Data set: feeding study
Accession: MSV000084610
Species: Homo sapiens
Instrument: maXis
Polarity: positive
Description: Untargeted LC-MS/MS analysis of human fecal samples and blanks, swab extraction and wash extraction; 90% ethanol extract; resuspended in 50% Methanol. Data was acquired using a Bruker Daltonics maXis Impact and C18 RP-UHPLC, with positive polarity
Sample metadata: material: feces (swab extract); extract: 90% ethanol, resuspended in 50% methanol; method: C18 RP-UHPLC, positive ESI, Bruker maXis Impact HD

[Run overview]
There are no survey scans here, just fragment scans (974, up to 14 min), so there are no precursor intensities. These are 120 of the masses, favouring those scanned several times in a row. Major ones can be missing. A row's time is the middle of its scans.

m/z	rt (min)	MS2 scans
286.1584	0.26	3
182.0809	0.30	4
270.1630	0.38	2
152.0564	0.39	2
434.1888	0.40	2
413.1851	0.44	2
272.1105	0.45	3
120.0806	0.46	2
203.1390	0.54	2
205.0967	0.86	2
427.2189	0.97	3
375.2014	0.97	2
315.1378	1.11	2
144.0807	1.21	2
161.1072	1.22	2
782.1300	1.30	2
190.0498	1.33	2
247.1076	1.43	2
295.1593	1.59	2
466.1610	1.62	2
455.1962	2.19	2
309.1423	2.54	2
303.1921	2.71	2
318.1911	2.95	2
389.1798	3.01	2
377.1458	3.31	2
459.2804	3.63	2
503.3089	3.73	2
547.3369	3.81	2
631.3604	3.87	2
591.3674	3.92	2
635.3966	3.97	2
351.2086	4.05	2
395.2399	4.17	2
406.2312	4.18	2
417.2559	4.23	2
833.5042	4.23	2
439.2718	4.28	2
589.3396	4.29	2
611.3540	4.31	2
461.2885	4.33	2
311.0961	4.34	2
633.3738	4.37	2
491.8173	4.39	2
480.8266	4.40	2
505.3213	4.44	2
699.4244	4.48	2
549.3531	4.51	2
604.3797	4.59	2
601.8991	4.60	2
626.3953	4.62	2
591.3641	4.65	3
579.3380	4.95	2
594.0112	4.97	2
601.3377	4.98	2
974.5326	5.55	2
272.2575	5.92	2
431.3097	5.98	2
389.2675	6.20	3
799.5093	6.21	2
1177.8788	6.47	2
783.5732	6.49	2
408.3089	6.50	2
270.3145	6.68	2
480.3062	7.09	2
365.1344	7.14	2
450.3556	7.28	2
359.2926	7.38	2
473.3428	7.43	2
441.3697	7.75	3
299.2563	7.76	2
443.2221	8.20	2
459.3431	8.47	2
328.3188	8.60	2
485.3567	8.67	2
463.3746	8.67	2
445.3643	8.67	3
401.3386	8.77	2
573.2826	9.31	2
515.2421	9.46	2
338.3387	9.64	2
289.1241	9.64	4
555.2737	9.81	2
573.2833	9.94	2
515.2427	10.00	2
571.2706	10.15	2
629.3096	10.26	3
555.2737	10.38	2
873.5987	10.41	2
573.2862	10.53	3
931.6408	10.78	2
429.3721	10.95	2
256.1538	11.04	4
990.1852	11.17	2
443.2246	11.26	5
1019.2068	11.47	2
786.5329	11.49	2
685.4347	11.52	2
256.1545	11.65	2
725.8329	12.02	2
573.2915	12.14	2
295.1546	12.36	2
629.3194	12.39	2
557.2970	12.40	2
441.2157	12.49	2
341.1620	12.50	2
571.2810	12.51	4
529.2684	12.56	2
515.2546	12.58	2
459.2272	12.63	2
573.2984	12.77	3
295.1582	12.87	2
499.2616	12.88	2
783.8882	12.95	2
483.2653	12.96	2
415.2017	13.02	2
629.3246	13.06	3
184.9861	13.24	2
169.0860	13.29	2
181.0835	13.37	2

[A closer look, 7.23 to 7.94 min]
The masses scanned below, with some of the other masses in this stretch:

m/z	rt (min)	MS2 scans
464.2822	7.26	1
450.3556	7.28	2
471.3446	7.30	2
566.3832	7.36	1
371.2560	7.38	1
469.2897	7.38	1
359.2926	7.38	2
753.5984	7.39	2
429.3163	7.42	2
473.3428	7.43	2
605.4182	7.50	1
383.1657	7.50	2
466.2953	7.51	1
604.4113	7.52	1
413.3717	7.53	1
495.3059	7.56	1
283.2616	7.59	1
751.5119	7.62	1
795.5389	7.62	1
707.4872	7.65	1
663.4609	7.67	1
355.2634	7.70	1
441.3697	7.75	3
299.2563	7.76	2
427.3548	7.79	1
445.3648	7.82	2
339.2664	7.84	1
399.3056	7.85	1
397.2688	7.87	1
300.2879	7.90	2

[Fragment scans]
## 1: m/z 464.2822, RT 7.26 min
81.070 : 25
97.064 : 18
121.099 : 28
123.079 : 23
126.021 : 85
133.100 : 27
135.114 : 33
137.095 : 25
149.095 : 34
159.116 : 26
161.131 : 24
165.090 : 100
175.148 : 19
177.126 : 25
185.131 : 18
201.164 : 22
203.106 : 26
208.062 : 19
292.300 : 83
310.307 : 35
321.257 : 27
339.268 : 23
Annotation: Tentative composition C26H42NO4S+.
Structure candidates for C26H43NO5S [M+H-H2O]+, most likely first:
  CC(CCC(=O)NCCS(=O)(=O)O)C1CCC2C3CC=C4CC(O)CCC4(C)C3CCC12C 0.13
  none of these 0.87

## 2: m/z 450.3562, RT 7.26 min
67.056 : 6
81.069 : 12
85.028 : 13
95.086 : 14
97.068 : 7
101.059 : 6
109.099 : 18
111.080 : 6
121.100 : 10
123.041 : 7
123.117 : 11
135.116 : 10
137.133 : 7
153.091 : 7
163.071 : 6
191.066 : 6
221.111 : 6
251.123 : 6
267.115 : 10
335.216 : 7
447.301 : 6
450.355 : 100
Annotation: Tentative composition C27H48NO4+. This spectrum alone may not be enough to confirm it.

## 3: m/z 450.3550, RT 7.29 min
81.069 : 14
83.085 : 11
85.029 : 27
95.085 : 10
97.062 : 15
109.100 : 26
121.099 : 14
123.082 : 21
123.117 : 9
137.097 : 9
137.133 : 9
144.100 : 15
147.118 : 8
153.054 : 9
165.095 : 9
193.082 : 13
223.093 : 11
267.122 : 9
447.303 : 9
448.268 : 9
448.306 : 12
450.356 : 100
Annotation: Tentative composition C27H48NO4+.

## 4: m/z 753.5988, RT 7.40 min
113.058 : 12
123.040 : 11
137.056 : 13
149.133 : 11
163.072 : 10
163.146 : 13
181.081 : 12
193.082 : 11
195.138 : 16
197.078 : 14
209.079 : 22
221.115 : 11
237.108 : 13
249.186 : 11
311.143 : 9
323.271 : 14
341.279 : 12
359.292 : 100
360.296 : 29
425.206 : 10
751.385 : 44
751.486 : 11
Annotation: Peaks explained: 359.292 C24H39O2+, 209.079 C11H13O4+. Tentative composition C48H81O6+.

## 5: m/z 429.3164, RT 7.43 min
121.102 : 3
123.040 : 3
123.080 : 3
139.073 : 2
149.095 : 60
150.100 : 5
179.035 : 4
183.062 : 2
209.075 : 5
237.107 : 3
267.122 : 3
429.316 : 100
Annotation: Tentative formulas, best first: C22H46NaO6+ 0.11.

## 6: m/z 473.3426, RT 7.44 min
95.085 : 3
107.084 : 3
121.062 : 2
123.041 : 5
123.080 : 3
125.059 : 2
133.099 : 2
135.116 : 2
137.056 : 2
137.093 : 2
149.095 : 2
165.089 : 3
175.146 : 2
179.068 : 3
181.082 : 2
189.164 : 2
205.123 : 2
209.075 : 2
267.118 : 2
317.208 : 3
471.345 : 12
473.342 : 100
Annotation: Fragments with one fitting formula: 135.116 C10H15+, 95.085 C7H11+.

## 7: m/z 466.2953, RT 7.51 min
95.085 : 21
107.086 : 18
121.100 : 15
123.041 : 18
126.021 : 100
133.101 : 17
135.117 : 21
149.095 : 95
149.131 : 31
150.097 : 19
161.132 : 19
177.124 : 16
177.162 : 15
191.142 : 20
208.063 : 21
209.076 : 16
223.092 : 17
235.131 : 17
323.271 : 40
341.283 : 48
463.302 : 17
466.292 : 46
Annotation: Fragment formulas: 323.271 C24H35+, 149.095 C10H13O+, 126.021 C2H8NO3S+. Ion formula C26H44NO4S+; adduct and structure open.

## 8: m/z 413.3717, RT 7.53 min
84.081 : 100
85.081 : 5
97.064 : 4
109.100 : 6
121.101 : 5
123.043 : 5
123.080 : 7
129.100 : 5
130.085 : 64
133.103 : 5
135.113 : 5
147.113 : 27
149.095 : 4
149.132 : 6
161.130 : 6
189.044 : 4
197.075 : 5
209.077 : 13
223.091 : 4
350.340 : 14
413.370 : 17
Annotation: Formula C24H48N2O3, ion [M+H]+. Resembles Lys-C18:0 (CCCCCCCCCCCCCCCCCC(=O)NC(CCCCN)C(=O)O) but not peak for peak; possibly an isomer. The spectrum does not place double bonds or branches.

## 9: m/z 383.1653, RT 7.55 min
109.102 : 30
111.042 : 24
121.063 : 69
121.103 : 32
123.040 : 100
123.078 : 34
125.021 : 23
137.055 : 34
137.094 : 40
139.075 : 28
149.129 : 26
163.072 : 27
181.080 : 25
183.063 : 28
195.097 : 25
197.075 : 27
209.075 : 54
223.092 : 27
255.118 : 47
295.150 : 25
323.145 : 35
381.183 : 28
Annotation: Losses from the precursor: C2H4O2 to 323.145. Fragments with one fitting formula: 109.102 C8H13+.

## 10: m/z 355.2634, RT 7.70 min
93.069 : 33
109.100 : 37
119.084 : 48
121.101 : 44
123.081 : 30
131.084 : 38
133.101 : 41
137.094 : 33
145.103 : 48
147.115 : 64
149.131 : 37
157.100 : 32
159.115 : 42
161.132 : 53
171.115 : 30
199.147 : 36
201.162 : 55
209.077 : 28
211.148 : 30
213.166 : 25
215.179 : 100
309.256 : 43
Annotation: Ion formula C24H35O2+; adduct and structure open.

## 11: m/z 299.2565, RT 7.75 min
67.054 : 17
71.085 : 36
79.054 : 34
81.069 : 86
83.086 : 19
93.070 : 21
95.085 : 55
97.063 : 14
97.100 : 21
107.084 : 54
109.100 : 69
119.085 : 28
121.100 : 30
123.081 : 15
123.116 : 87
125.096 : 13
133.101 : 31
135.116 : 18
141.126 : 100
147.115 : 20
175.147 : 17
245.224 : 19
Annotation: Losses from the precursor: 3 H2O to 245.224. Assigned ions: 141.126 C9H17O+, 123.116 C9H15+, 109.100 C8H13+, 107.084 C8H11+, 95.085 C7H11+, 81.069 C6H9+. [M+H]+ of C18H34O3; best candidate, uncertain: 10-Oxooctadecanoic acid, CCCCCCCCC(=O)CCCCCCCCC(=O)O.
Structure candidates for C18H34O3 [M+H]+, most likely first:
  10-Oxooctadecanoic acid, CCCCCCCCC(=O)CCCCCCCCC(=O)O 0.64
  none of these 0.36

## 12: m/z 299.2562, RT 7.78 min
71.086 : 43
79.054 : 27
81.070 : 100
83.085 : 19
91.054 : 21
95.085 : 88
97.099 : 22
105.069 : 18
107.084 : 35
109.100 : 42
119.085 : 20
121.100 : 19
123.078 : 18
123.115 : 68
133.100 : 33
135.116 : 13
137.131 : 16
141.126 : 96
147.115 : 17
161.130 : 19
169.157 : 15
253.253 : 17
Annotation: Ion formula C18H35O3+; adduct and structure open.

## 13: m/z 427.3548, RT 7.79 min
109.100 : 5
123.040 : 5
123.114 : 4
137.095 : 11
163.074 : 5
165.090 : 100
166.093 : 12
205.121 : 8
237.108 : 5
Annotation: Ion formula C29H47O2+; adduct and structure open. A better scan would help confirm this.
Structure candidates for C29H46O2 [M+H]+, most likely first:
  CC(C)=CCCC(C)=CCCC(C)CCCC1(C)CCc2c(C)c(O)c(C)c(C)c2O1 0.34
  CC(C)=CCCC(C)=CCCC(C)=CCCC(C)CCc1c(C)c(O)c(C)c(C)c1O 0.08
  none of these 0.58

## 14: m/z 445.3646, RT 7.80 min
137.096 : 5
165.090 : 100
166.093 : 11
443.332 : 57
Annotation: Likely formula C29H48O3 ([M+H]+, ion C29H49O3+). Class: Prenol lipids.
Structure candidates for C29H48O3 [M+H]+, most likely first:
  Cc1c(C)c2c(c(C)c1O)CCC(C)(CCCC(C)CCCC(C)CCCC(C)C=O)O2 (in silico) 0.08
  Cc1c(C)c2c(c(C)c1O)CC(=O)C(C)(CCCC(C)CCCC(C)CCCC(C)C)O2 0.04
  Cc1c(C)c2c(c(C)c1O)CCC(C)(CCCC(C)CCCC(C)CCCC1(C)CO1)O2 (in silico) 0.04
  none of these 0.84

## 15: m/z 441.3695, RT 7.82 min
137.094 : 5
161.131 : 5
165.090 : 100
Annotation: Ion formula C30H49O2+; adduct and structure open. A better scan would help confirm this.
Structure candidates, most likely first:
  Soyaspongenol C, CC1(C)C=CC2(C)CCC3(C)C(=CCC4C5(C)CCC(O)C(C)(CO)C5CCC43C)C2C1 as [M+H]+ 0.47
  CC1C(=O)CCC2C1(C)CCC1C2(C)CCC2(C)C3CC(C)(CO)CCC3(CO)CCC12C as [M+H-H2O]+ 0.04
  none of these 0.49

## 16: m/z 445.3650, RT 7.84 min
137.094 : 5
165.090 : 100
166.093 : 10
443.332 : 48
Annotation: Likely formula C29H48O3 ([M+H]+, ion C29H49O3+).
Structure candidates for C29H48O3 [M+H]+, most likely first:
  Cc1c(C)c2c(c(C)c1O)CCC(C)(CCCC(C)CCCC(C)CCCC(C)C=O)O2 (in silico) 0.08
  Cc1c(C)c2c(c(C)c1O)CC(=O)C(C)(CCCC(C)CCCC(C)CCCC(C)C)O2 0.04
  Cc1c(C)c2c(c(C)c1O)CCC(C)(CCCC(C)CCCC(C)CCCC1(C)CO1)O2 (in silico) 0.04
  none of these 0.84

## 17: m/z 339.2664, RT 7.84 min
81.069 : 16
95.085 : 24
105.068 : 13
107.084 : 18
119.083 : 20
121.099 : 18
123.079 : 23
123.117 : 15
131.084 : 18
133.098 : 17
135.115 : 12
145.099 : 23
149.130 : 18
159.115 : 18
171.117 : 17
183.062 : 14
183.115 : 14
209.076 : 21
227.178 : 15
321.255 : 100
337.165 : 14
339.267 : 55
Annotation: Fragments: 321.255 C24H33+, 145.099 C11H13+, 131.084 C10H11+, 123.079 C8H11O+, 121.099 C9H13+, 95.085 C7H11+. Tentative composition C24H35O+.

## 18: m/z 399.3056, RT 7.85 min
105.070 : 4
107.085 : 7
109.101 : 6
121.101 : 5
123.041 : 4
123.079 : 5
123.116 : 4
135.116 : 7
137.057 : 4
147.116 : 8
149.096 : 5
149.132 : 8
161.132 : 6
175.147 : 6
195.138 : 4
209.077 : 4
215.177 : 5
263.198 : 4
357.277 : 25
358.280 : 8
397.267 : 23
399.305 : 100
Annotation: Fragments with one fitting formula: 149.132 C11H17+, 121.101 C9H13+, 105.070 C8H9+.

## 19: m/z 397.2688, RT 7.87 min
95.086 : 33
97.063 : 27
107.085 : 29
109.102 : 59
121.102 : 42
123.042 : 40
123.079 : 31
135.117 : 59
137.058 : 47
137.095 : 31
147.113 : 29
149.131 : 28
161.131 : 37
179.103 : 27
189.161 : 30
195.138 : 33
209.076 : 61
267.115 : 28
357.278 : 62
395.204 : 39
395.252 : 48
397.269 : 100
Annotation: Fragments with one fitting formula: 135.117 C10H15+, 121.102 C9H13+, 109.102 C8H13+, 95.086 C7H11+.

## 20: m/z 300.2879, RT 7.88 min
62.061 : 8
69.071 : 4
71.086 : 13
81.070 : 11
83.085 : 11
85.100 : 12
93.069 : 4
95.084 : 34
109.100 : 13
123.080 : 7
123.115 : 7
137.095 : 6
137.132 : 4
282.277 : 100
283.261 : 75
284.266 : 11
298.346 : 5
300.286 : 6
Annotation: Losses from the precursor: NH3 to 283.261, H2O to 282.277. [M+H]+ of C18H37NO2; probably Palmitoylethanolamide, CCCCCCCCCCCCCCCC(=O)NCCO or a near isomer. Class: Organonitrogen compounds.

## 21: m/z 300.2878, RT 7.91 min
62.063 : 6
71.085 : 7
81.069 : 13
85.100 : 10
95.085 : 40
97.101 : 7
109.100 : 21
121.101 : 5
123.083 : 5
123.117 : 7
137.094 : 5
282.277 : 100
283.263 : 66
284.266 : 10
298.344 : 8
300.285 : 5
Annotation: Losses from the precursor: H2O to 282.277. Peaks explained: 283.263 C18H35O2+, 282.277 C18H36NO+. [M+H]+ of C18H37NO2; probably Palmitoylethanolamide, CCCCCCCCCCCCCCCC(=O)NCCO or a near isomer.

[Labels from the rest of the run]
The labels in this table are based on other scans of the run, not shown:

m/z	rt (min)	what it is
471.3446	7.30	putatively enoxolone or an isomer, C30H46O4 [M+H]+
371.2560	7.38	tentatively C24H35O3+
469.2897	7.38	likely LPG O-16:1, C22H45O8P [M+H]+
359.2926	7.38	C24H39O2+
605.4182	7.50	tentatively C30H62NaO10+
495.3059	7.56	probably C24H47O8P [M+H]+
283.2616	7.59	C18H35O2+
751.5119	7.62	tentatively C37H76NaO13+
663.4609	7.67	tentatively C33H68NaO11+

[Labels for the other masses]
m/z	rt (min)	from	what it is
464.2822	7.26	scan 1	tentatively C26H42NO4S+
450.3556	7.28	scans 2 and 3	tentatively C27H48NO4+
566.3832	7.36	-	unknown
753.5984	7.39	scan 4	tentatively C48H81O6+
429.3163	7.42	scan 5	unknown
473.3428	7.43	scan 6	unknown
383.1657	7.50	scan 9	unknown
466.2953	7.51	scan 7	C26H44NO4S+
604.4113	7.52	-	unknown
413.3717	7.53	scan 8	tentatively Lys-C18:0 or an isomer, C24H48N2O3 [M+H]+
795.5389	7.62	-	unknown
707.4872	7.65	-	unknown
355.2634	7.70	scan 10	C24H35O2+
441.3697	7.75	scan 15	probably C30H49O2+
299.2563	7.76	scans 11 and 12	tentatively 10-Oxooctadecanoic acid, C18H34O3 [M+H]+
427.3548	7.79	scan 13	probably C29H47O2+
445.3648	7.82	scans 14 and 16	probably C29H48O3 [M+H]+
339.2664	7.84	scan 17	tentatively C24H35O+
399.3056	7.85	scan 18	unknown
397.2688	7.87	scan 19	unknown
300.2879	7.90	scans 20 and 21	likely Palmitoylethanolamide or an isomer, C18H37NO2 [M+H]+